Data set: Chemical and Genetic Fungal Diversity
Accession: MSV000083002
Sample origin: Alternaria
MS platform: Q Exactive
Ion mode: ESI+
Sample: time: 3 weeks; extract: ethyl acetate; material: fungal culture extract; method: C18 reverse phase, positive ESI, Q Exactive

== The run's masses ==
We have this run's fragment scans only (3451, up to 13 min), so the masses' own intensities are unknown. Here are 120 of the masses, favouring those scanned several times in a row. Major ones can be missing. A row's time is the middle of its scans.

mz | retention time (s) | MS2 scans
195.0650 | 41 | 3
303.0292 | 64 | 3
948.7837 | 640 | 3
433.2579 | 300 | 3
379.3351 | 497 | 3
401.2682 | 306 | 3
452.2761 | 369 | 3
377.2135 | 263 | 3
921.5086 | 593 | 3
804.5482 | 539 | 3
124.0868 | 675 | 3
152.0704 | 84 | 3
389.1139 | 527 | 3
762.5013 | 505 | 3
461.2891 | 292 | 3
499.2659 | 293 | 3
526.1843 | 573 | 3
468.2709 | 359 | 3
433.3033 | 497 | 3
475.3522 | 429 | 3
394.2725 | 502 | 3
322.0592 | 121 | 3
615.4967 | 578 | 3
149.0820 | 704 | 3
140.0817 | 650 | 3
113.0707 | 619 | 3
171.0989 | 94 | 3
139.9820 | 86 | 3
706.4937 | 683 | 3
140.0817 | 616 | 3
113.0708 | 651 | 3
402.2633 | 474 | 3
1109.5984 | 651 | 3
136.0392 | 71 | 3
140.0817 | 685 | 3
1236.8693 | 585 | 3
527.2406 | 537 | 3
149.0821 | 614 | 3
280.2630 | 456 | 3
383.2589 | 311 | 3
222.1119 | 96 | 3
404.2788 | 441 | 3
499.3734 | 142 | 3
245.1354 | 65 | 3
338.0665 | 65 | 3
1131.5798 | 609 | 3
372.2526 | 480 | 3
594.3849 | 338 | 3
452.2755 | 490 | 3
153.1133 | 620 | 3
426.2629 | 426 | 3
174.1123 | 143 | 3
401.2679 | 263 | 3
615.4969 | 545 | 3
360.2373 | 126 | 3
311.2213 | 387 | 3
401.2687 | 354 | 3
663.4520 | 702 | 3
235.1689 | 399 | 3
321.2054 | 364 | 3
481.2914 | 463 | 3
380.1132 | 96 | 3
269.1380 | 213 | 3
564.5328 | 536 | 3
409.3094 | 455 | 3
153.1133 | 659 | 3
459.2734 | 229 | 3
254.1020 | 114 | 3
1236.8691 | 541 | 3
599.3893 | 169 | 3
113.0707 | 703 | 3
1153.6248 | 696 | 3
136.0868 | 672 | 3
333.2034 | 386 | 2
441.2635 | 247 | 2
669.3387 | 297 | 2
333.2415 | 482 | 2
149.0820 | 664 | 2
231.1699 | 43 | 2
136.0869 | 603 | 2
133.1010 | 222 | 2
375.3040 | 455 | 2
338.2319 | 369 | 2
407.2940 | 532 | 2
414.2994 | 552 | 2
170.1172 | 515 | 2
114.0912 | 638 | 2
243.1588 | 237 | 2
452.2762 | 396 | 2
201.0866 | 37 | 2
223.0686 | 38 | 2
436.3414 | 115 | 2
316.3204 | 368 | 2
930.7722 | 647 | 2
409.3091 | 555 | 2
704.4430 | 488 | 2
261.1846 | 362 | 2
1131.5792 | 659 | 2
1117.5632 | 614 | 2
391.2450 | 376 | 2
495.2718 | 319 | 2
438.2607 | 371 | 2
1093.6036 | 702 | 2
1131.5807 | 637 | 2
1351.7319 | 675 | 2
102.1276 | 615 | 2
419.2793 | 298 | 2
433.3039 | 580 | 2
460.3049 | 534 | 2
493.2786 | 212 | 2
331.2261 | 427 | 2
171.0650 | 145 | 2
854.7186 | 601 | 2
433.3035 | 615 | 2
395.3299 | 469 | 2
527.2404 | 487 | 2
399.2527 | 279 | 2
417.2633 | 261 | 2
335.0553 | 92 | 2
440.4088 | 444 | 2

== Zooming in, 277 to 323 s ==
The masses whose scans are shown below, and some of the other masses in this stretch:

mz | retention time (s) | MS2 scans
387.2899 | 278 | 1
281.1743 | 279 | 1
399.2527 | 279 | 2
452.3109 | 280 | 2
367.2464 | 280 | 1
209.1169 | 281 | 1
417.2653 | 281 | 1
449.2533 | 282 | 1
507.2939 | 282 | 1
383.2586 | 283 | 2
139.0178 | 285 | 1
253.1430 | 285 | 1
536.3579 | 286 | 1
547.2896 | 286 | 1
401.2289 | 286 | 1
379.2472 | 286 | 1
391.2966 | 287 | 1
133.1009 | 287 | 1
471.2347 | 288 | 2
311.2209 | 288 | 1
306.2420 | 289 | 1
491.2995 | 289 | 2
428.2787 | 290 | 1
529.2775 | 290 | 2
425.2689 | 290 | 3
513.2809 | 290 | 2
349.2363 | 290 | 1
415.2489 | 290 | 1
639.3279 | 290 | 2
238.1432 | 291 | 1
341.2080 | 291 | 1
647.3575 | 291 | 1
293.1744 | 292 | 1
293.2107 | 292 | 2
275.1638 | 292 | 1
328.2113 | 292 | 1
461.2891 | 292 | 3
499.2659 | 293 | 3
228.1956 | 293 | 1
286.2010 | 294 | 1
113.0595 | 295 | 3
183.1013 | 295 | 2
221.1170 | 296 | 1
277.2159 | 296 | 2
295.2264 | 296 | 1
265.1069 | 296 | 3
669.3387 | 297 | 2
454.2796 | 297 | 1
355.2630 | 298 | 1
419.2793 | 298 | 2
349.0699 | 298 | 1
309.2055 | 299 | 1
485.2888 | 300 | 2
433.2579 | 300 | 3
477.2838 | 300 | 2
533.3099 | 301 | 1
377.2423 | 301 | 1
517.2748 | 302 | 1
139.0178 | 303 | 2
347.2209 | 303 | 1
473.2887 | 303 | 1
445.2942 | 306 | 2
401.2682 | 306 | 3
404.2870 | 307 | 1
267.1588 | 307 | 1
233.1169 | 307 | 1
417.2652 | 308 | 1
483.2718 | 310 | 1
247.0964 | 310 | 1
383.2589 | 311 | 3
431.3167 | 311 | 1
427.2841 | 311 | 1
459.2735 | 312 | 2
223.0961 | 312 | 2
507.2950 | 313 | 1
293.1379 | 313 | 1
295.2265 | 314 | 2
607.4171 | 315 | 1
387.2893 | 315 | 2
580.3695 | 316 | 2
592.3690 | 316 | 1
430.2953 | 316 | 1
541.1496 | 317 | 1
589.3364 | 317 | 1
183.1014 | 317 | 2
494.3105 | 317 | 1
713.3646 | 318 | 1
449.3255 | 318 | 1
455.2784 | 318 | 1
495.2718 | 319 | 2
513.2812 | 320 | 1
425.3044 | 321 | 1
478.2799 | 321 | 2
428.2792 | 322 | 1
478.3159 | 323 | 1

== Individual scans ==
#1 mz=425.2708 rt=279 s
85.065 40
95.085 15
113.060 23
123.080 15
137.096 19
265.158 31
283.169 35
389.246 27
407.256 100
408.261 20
Low-mass fragments fit 137.096 C9H13O+, 123.080 C8H11O+, 113.060 C6H9O2+, 95.085 C7H11+, 85.065 C5H9O+.

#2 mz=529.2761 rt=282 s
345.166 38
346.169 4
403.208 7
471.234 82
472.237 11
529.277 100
Ion C28H42NaO8+, likely [M+Na]+ of C28H42O8; structure open. (p = 0.78).
Fragment ions: 529.277 = C28H42NaO8+ (precursor) | 471.234 = C25H36NaO7+ loss of C3H6O | 403.208 = C21H32NaO6+ | 345.166 = C18H26NaO5+

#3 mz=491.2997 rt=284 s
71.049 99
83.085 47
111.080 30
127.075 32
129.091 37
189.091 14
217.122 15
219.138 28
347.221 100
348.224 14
Best ion formula, uncertain: C28H43O7+. (p = 0.81).
Fragment ions: 347.221 = C21H31O4+ | 219.138 = C14H19O2+ | 217.122 = C14H17O2+ | 189.091 = C12H13O2+ | 129.091 = C7H13O2+ | 127.075 = C7H11O2+ | 111.080 = C7H11O+ | 83.085 = C6H11+ | 71.049 = C4H7O+

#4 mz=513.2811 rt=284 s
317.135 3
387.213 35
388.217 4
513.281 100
Ion C28H42NaO7+, likely [M+Na]+ of C28H42O7; structure open. (p = 0.78).
Fragment ions: 513.281 = C28H42NaO7+ (precursor) | 387.213 = C21H32NaO5+ | 317.135 = C16H22NaO5+

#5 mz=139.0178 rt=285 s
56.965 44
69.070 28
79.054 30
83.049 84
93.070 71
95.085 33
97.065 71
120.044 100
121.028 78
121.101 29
Probably not a sample metabolite as such: calcium adduct ion, CaC4H7N2O+. A better scan would help confirm this. (p = 0.77)

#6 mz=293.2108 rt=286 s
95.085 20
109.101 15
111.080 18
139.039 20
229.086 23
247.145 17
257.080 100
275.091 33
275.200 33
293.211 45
Composition C18H29O3+; not identified further. (p = 0.98).
Fragment ions: 293.211 = C18H29O3+ (precursor) | 275.200 = C18H27O2+ loss of H2O | 139.039 = C7H7O3+ | 111.080 = C7H11O+ | 109.101 = C8H13+ | 95.085 = C7H11+

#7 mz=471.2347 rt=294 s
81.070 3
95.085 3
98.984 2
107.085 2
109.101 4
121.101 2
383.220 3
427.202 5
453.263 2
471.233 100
Ion C25H36NaO7+, likely [M+Na]+ of C25H36O7; structure open. (p = 0.73).
Chance of each structure for C25H36O7 [M+Na]+: Hericinoid A, CC(C)C12CCC3(C)CCC4(C)C5OC6OCC7(O)C(O)C(=CCC4C31O2)C5C6(O)C7O: 0.06 | CC(C)C1=C2C3CCC4C5OC6(O)COC7OC(C4C7(O)C6(O)O5)C3(C)CCC2(C)CC1: 0.04 | other: 0.90
Fragment ions: 471.233 = C25H36NaO7+ (precursor) | 109.101 = C8H13+ | 107.085 = C8H11+ | 95.085 = C7H11+ | 81.070 = C6H9+

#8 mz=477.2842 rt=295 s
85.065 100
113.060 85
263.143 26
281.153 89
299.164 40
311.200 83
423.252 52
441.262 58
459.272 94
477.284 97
Ion C27H41O7+, likely [M+H]+ of C27H40O7; structure open. (p = 0.79).
Fragment ions: 477.284 = C27H41O7+ (precursor) | 459.272 = C27H39O6+ loss of H2O | 441.262 = C27H37O5+ loss of 2 H2O | 423.252 = C27H35O4+ loss of 3 H2O | 311.200 = C21H27O2+ | 299.164 = C19H23O3+ | 113.060 = C6H9O2+ | 85.065 = C5H9O+

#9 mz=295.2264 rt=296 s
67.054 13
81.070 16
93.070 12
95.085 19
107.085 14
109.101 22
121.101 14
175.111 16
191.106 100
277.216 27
Composition C18H31O3+; not identified further. (p = 1.00).
Fragment ions: 277.216 = C18H29O2+ loss of H2O | 109.101 = C8H13+ | 107.085 = C8H11+ | 95.085 = C7H11+ | 93.070 = C7H9+ | 81.070 = C6H9+ | 67.054 = C5H7+

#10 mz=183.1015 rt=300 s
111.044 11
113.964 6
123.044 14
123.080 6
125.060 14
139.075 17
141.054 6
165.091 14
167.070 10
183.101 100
Ion C10H15O3+, likely [M+H]+ of C10H14O3; structure open. (p = 0.87).
Fragment ions: 183.101 = C10H15O3+ (precursor) | 167.070 = C9H11O3+ loss of CH4 | 165.091 = C10H13O2+ loss of H2O | 141.054 = C7H9O3+ loss of C3H6 | 139.075 = C8H11O2+ loss of C2H4O | 125.060 = C7H9O2+ loss of C3H6O | 123.080 = C8H11O+ loss of C2H4O2 | 123.044 = C7H7O2+ loss of C3H8O | 111.044 = C6H7O2+ loss of C4H8O

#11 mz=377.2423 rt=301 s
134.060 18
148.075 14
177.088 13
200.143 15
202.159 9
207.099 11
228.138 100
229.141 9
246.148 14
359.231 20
Best ion formula, uncertain: C21H33N2O4+. (p = 0.65).
Fragment ions: 246.148 = C15H20NO2+ | 228.138 = C15H18NO+ | 202.159 = C14H20N+ | 200.143 = C14H18N+ | 148.075 = C9H10NO+ | 134.060 = C8H8NO+

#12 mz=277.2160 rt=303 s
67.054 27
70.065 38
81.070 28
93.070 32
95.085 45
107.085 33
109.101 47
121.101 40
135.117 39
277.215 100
Low-mass fragments fit 135.117 C10H15+, 109.101 C8H13+, 107.085 C8H11+, 95.085 C7H11+, 93.070 C7H9+, 81.070 C6H9+, 70.065 C4H8N+, 67.054 C5H7+.

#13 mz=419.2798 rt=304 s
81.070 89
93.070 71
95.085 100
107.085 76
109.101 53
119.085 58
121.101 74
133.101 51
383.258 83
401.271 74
Ion C25H39O5+, likely [M+H]+ of C25H38O5; structure open. (p = 0.85).
Fragment ions: 383.258 = C25H35O3+ loss of 2 H2O | 133.101 = C10H13+ | 119.085 = C9H11+ | 109.101 = C8H13+ | 107.085 = C8H11+ | 95.085 = C7H11+ | 93.070 = C7H9+ | 81.070 = C6H9+

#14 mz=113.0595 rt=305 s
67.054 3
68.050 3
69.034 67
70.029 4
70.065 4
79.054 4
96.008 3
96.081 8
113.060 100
Composition C6H9O2+; not identified further. (p = 1.00).
Chance of each structure for C6H10O3 [M+H-H2O]+: (Hydroxyethyl)methacrylate, C=C(C)C(=O)OCCO: 0.39 | other: 0.61
Fragment ions: 113.060 = C6H9O2+ (precursor) | 69.034 = C4H5O+ loss of C2H4O | 67.054 = C5H7+ loss of CH2O2

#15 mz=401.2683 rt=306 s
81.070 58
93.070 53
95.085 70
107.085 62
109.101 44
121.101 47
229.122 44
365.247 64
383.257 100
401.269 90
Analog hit: terpestacin | CC1=CCC2(C)C(=O)C(O)=C(C(C)CO)C2CC=C(C)C(O)CCC(C)=CCC1 | [M+H-H2O]+ | delta +15.9949 | +O. That gives C25H37O4+. Probably an extra oxygen (hydroxylated or oxidized form); the site is not known. Treat the relationship as a lead only.
Fragment ions: 401.269 = C25H37O4+ (precursor) | 383.257 = C25H35O3+ loss of H2O | 365.247 = C25H33O2+ loss of 2 H2O | 229.122 = C15H17O2+ | 109.101 = C8H13+ | 107.085 = C8H11+ | 95.085 = C7H11+ | 93.070 = C7H9+ | 81.070 = C6H9+

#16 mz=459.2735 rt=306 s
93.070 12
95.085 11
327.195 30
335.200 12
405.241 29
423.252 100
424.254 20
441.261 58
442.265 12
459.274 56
Composition C27H39O6+; not identified further. (p = 1.00).
Fragment ions: 459.274 = C27H39O6+ (precursor) | 441.261 = C27H37O5+ loss of H2O | 423.252 = C27H35O4+ loss of 2 H2O | 405.241 = C27H33O3+ loss of 3 H2O | 327.195 = C21H27O3+ | 95.085 = C7H11+ | 93.070 = C7H9+

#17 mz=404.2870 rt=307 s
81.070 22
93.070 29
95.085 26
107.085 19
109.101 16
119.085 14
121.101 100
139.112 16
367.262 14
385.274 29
Low-mass fragments fit 139.112 C9H15O+, 119.085 C9H11+, 109.101 C8H13+, 107.085 C8H11+, 95.085 C7H11+, 93.070 C7H9+, 81.070 C6H9+.

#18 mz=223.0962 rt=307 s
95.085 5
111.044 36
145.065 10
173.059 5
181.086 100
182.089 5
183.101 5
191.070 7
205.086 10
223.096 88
Composition C12H15O4+; not identified further. (p = 1.00).
Fragment ions: 223.096 = C12H15O4+ (precursor) | 205.086 = C12H13O3+ loss of H2O | 191.070 = C11H11O3+ loss of CH4O | 181.086 = C10H13O3+ loss of C2H2O | 173.059 = C11H9O2+ | 145.065 = C10H9O+ loss of C2H6O3 | 111.044 = C6H7O2+ | 95.085 = C7H11+

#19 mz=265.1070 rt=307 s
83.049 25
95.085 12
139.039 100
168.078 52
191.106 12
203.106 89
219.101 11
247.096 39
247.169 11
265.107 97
Composition C14H17O5+; not identified further. (p = 1.00).
Fragment ions: 265.107 = C14H17O5+ (precursor) | 247.096 = C14H15O4+ loss of H2O | 219.101 = C13H15O3+ loss of CH2O2 | 203.106 = C13H15O2+ loss of CH2O3 | 191.106 = C12H15O2+ loss of C2H2O3 | 168.078 = C9H12O3+• | 139.039 = C7H7O3+ | 95.085 = C7H11+ | 83.049 = C5H7O+

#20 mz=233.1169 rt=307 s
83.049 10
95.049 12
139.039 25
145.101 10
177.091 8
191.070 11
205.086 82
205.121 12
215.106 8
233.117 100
Composition C14H17O3+; not identified further. (p = 1.00).
Fragment ions: 233.117 = C14H17O3+ (precursor) | 215.106 = C14H15O2+ loss of H2O | 205.086 = C12H13O3+ loss of C2H4 | 191.070 = C11H11O3+ loss of C3H6 | 177.091 = C11H13O2+ loss of C3H4O | 145.101 = C11H13+ loss of C3H4O3 | 139.039 = C7H7O3+ loss of C7H10 | 95.049 = C6H7O+ | 83.049 = C5H7O+

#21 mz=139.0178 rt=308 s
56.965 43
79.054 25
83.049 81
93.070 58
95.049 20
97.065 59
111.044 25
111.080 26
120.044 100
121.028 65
Probably not a sample metabolite as such: calcium adduct ion, CaC4H7N2O+. A better scan would help confirm this. (p = 0.77)

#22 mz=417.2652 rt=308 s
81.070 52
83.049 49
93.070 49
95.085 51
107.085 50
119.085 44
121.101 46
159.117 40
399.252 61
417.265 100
Composition C25H37O5+; not identified further. (p = 1.00).
Fragment ions: 417.265 = C25H37O5+ (precursor) | 399.252 = C25H35O4+ loss of H2O | 159.117 = C12H15+ | 119.085 = C9H11+ | 107.085 = C8H11+ | 95.085 = C7H11+ | 93.070 = C7H9+ | 83.049 = C5H7O+ | 81.070 = C6H9+

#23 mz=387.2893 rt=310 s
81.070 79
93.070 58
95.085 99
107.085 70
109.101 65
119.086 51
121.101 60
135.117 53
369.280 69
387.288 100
Composition C25H39O3+; not identified further. (p = 1.00).
Fragment ions: 387.288 = C25H39O3+ (precursor) | 135.117 = C10H15+ | 119.086 = C9H11+ | 109.101 = C8H13+ | 107.085 = C8H11+ | 95.085 = C7H11+ | 93.070 = C7H9+ | 81.070 = C6H9+

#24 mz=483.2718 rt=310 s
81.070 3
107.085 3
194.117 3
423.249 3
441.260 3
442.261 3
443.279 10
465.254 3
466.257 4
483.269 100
Best ion formula, uncertain: C27H40NaO6+. This ion alone may not settle the call. (p = 0.73).
Fragment ions: 483.269 = C27H40NaO6+ (precursor) | 443.279 = C27H39O5+ loss of HNaO | 441.260 = C25H38NaO5+ loss of C2H2O | 423.249 = C25H36NaO4+ loss of C2H4O2 | 107.085 = C8H11+ | 81.070 = C6H9+

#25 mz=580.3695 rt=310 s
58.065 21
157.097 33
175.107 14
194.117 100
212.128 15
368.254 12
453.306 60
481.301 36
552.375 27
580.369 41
[M+H]+, C29H49N5O7, CCC(C)C1NC(=O)C2CCCN2C(=O)C(CC(C)C)OC(=O)CCNC(=O)C(C)N(C)C(=O)C(C(C)C)NC1=O, 3-L-Valinedestruxin B [level 2] A positional isomer or stereoisomer could give the same spectrum. Class: Organic acids and derivatives > Peptidomimetics.
Fragment ions: 580.369 = C29H50N5O7+ (precursor) | 552.375 = C28H50N5O6+ loss of CO | 481.301 = C24H41N4O6+ loss of C5H9NO | 453.306 = C23H41N4O5+ | 368.254 = C19H34N3O4+ | 212.128 = C11H18NO3+ | 194.117 = C11H16NO2+ | 175.107 = C7H15N2O3+ | 157.097 = C7H13N2O2+ | 58.065 = C3H8N+

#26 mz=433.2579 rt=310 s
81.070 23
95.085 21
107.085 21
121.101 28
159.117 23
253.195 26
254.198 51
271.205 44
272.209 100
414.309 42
Best ion formula, uncertain: C25H37O6+. Possibly formed in the source. (p = 0.63).
Fragment ions: 271.205 = C19H27O+ | 253.195 = C19H25+ | 159.117 = C12H15+ | 107.085 = C8H11+ | 95.085 = C7H11+ | 81.070 = C6H9+

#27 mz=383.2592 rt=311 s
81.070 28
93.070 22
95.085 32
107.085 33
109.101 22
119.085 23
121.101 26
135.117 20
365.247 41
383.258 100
Best ion formula, uncertain: C25H35O3+. (p = 0.81).
Fragment ions: 383.258 = C25H35O3+ (precursor) | 365.247 = C25H33O2+ loss of H2O | 135.117 = C10H15+ | 119.085 = C9H11+ | 109.101 = C8H13+ | 107.085 = C8H11+ | 95.085 = C7H11+ | 93.070 = C7H9+ | 81.070 = C6H9+

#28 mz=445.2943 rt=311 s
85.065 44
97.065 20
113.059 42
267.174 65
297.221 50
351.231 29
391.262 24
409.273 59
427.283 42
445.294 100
Composition C27H41O5+; not identified further. (p = 1.00).
Fragment ions: 445.294 = C27H41O5+ (precursor) | 427.283 = C27H39O4+ loss of H2O | 409.273 = C27H37O3+ loss of 2 H2O | 391.262 = C27H35O2+ loss of 3 H2O | 351.231 = C24H31O2+ | 297.221 = C21H29O+ | 267.174 = C19H23O+ | 113.059 = C6H9O2+ | 97.065 = C6H9O+ | 85.065 = C5H9O+

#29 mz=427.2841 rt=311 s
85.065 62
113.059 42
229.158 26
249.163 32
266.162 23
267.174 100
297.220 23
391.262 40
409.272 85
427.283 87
Composition C27H39O4+; not identified further. (p = 0.99). Class: Steroids and steroid derivatives.
Fragment ions: 427.283 = C27H39O4+ (precursor) | 409.272 = C27H37O3+ loss of H2O | 391.262 = C27H35O2+ loss of 2 H2O | 297.220 = C21H29O+ | 267.174 = C19H23O+ | 249.163 = C19H21+ | 229.158 = C16H21O+ | 113.059 = C6H9O2+ | 85.065 = C5H9O+

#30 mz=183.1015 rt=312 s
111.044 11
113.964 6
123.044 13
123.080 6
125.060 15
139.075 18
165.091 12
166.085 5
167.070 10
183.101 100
Ion C10H15O3+, likely [M+H]+ of C10H14O3; structure open. (p = 0.87).
Fragment ions: 183.101 = C10H15O3+ (precursor) | 167.070 = C9H11O3+ loss of CH4 | 165.091 = C10H13O2+ loss of H2O | 139.075 = C8H11O2+ loss of C2H4O | 125.060 = C7H9O2+ loss of C3H6O | 123.080 = C8H11O+ loss of C2H4O2 | 123.044 = C7H7O2+ loss of C3H8O | 111.044 = C6H7O2+ loss of C4H8O

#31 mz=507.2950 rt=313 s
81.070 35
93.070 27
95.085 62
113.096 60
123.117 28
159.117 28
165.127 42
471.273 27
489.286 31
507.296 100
Composition C28H43O8+; not identified further. (p = 0.98).
Fragment ions: 507.296 = C28H43O8+ (precursor) | 471.273 = C28H39O6+ loss of 2 H2O | 165.127 = C11H17O+ | 159.117 = C12H15+ | 123.117 = C9H15+ | 113.096 = C7H13O+ | 95.085 = C7H11+ | 93.070 = C7H9+ | 81.070 = C6H9+

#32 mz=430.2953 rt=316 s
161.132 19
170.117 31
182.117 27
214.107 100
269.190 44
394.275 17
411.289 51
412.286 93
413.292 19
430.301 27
Tentatively CCC(C)c1c(O)c(C(=O)C2C3C(C)CC(C)CC3C=CC2C2(C)OC2C)c(O)n1C (C26H39NO4, [M+H]+). (p = 0.55).
Chance of each structure for C26H39NO4 [M+H]+: CCC(C)c1c(O)c(C(=O)C2C3C(C)CC(C)CC3C=CC2C2(C)OC2C)c(O)n1C: 0.55 | C=C(C(C)O)C1C=CC2CC(C)CC(C)C2C1C(O)=C1C(=O)C(C(C)CC)N(C)C1=O: 0.06 | CC1=CC2CC(C)CC(C)C2C(C(=O)C2=C(O)C(C(C)C)N(C)C2=O)C1C1(C)OC1C: 0.05 | CC(C)CC1C(=O)C(=C(O)C2C3C(C)CC(C)CC3C=CC2C2(C)OC2C)C(=O)N1C: 0.03 | other: 0.31
Fragment ions: 269.190 = C19H25O+ | 214.107 = C10H16NO4+ | 182.117 = C10H16NO2+ | 170.117 = C9H16NO2+ | 161.132 = C12H17+

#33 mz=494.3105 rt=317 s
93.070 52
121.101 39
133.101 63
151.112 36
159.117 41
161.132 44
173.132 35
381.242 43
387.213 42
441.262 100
Ion C27H44NO7+, likely [M+NH4]+ of C27H40O7; structure open. (p = 0.95).
Fragment ions: 441.262 = C27H37O5+ loss of 2 H2O + NH3 | 381.242 = C25H33O3+ | 173.132 = C13H17+ | 161.132 = C12H17+ | 159.117 = C12H15+ | 151.112 = C10H15O+ | 133.101 = C10H13+ | 93.070 = C7H9+

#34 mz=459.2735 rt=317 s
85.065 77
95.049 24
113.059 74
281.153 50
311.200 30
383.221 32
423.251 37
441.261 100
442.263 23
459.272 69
Composition C27H39O6+; not identified further. (p = 1.00).
Fragment ions: 459.272 = C27H39O6+ (precursor) | 441.261 = C27H37O5+ loss of H2O | 383.221 = C24H31O4+ loss of C3H8O2 | 311.200 = C21H27O2+ | 281.153 = C19H21O2+ | 113.059 = C6H9O2+ | 95.049 = C6H7O+ | 85.065 = C5H9O+

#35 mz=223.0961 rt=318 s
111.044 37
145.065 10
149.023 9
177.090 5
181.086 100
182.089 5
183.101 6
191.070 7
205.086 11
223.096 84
Composition C12H15O4+; not identified further. (p = 1.00).
Fragment ions: 223.096 = C12H15O4+ (precursor) | 205.086 = C12H13O3+ loss of H2O | 191.070 = C11H11O3+ loss of CH4O | 181.086 = C10H13O3+ loss of C2H2O | 177.090 = C11H13O2+ loss of CH2O2 | 149.023 = C8H5O3+ loss of C4H10O | 145.065 = C10H9O+ loss of C2H6O3 | 111.044 = C6H7O2+

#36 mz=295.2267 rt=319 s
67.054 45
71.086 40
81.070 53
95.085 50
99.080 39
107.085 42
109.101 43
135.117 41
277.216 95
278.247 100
Mass differences fit H2O to 277.216. Low-mass fragments fit 135.117 C10H15+, 109.101 C8H13+, 107.085 C8H11+, 99.080 C6H11O+, 95.085 C7H11+, 81.070 C6H9+, 71.086 C5H11+, 67.054 C5H7+.

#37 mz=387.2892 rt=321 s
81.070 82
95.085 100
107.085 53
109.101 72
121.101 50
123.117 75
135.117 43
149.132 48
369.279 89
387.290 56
Composition C25H39O3+; not identified further. (p = 1.00). Class: Prenol lipids.
Fragment ions: 387.290 = C25H39O3+ (precursor) | 369.279 = C25H37O2+ loss of H2O | 149.132 = C11H17+ | 135.117 = C10H15+ | 123.117 = C9H15+ | 109.101 = C8H13+ | 107.085 = C8H11+ | 95.085 = C7H11+ | 81.070 = C6H9+

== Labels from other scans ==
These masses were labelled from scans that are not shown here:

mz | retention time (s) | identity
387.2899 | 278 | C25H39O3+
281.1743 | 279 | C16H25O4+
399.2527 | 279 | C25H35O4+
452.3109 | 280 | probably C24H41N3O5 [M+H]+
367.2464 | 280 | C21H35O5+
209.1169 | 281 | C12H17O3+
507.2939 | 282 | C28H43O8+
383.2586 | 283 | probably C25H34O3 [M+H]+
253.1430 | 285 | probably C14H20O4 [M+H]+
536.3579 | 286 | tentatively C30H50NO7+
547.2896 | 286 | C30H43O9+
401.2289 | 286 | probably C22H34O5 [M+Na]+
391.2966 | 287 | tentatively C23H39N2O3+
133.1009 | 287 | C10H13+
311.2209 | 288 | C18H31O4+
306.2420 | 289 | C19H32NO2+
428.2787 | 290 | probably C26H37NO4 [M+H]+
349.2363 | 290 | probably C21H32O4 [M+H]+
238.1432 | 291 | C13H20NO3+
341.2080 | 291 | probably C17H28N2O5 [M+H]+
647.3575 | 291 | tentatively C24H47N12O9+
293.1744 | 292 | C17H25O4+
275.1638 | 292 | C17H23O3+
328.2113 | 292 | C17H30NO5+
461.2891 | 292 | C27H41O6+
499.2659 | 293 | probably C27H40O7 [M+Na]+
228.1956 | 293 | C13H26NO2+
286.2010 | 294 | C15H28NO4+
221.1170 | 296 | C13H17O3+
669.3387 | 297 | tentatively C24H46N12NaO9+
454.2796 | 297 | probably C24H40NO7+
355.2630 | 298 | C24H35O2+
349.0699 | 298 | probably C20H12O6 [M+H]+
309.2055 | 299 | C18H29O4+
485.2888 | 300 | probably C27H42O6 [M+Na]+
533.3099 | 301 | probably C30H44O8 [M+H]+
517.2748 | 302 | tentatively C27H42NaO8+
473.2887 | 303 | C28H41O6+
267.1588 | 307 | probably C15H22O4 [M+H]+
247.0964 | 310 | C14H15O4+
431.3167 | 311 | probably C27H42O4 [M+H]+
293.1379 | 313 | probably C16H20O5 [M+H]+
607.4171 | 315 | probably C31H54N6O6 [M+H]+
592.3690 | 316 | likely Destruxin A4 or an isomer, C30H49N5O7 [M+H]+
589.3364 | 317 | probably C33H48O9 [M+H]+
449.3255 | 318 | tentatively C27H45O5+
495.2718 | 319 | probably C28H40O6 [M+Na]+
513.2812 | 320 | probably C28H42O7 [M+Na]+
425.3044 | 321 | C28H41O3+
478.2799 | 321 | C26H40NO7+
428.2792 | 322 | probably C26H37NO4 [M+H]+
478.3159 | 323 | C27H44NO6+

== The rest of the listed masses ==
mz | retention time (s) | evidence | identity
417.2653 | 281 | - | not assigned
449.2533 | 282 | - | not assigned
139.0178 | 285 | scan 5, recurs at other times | probably a calcium adduct ion (perhaps background, or a peak's tail)
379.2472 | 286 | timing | probably [M+H]+ of the molecule that gives 401.2289 (C22H34O5)
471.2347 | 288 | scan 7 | probably C25H36O7 [M+Na]+
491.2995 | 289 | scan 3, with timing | probably [M+H]+ of the molecule that gives 513.2809 (C28H42O7)
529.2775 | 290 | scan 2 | probably C28H42O8 [M+Na]+
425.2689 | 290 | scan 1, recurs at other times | not assigned (perhaps background, or a peak's tail)
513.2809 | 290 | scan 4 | probably C28H42O7 [M+Na]+
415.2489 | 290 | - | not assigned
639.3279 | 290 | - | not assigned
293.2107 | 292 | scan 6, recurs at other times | C18H29O3+ (perhaps background, or a peak's tail)
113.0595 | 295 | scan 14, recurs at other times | C6H9O2+ (perhaps background, or a peak's tail)
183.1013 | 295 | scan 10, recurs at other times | probably C10H14O3 [M+H]+ (perhaps background, or a peak's tail)
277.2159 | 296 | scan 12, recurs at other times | not assigned (perhaps background, or a peak's tail)
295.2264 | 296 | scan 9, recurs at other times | C18H31O3+ (perhaps background, or a peak's tail)
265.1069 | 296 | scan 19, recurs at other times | C14H17O5+ (perhaps background, or a peak's tail)
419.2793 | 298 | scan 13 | probably C25H38O5 [M+H]+
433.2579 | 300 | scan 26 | tentatively C25H37O6+
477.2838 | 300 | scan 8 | probably C27H40O7 [M+H]+
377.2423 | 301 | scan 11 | tentatively C21H33N2O4+
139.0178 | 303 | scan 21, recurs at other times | probably a calcium adduct ion (perhaps background, or a peak's tail)
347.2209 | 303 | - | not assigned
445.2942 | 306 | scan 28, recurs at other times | C27H41O5+ (perhaps background, or a peak's tail)
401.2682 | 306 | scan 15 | C25H37O4+
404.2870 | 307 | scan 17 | not assigned
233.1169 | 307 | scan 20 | C14H17O3+
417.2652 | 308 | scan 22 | C25H37O5+
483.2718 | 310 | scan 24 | tentatively C27H40NaO6+
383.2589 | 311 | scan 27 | tentatively C25H35O3+
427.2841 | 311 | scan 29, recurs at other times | C27H39O4+ (perhaps background, or a peak's tail)
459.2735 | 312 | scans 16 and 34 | C27H39O6+
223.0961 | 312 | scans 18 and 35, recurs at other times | C12H15O4+ (perhaps background, or a peak's tail)
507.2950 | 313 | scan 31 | C28H43O8+
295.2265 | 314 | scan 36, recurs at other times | not assigned (perhaps background, or a peak's tail)
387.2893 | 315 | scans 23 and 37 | C25H39O3+
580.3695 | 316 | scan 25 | putatively 3-L-Valinedestruxin B or an isomer, C29H49N5O7 [M+H]+
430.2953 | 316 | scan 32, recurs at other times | tentatively CCC(C)c1c(O)c(C(=O)C2C3C(C)CC(C)CC3C=CC2C2(C)OC2C)c(O)n1C, C26H39NO4 [M+H]+ (perhaps background, or a peak's tail)
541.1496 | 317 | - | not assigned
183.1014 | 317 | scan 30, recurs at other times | probably C10H14O3 [M+H]+ (perhaps background, or a peak's tail)
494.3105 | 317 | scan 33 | probably C27H40O7 [M+NH4]+
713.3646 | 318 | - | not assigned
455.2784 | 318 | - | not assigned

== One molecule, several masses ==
- At 286 s, 2 masses probably come from one molecule, C22H34O5: 401.2289 [M+Na]+ and 379.2472 [M+H]+.
- At 290 s, 2 masses probably come from one molecule, C28H42O7: 513.2809 [M+Na]+ and 491.2995 [M+H]+.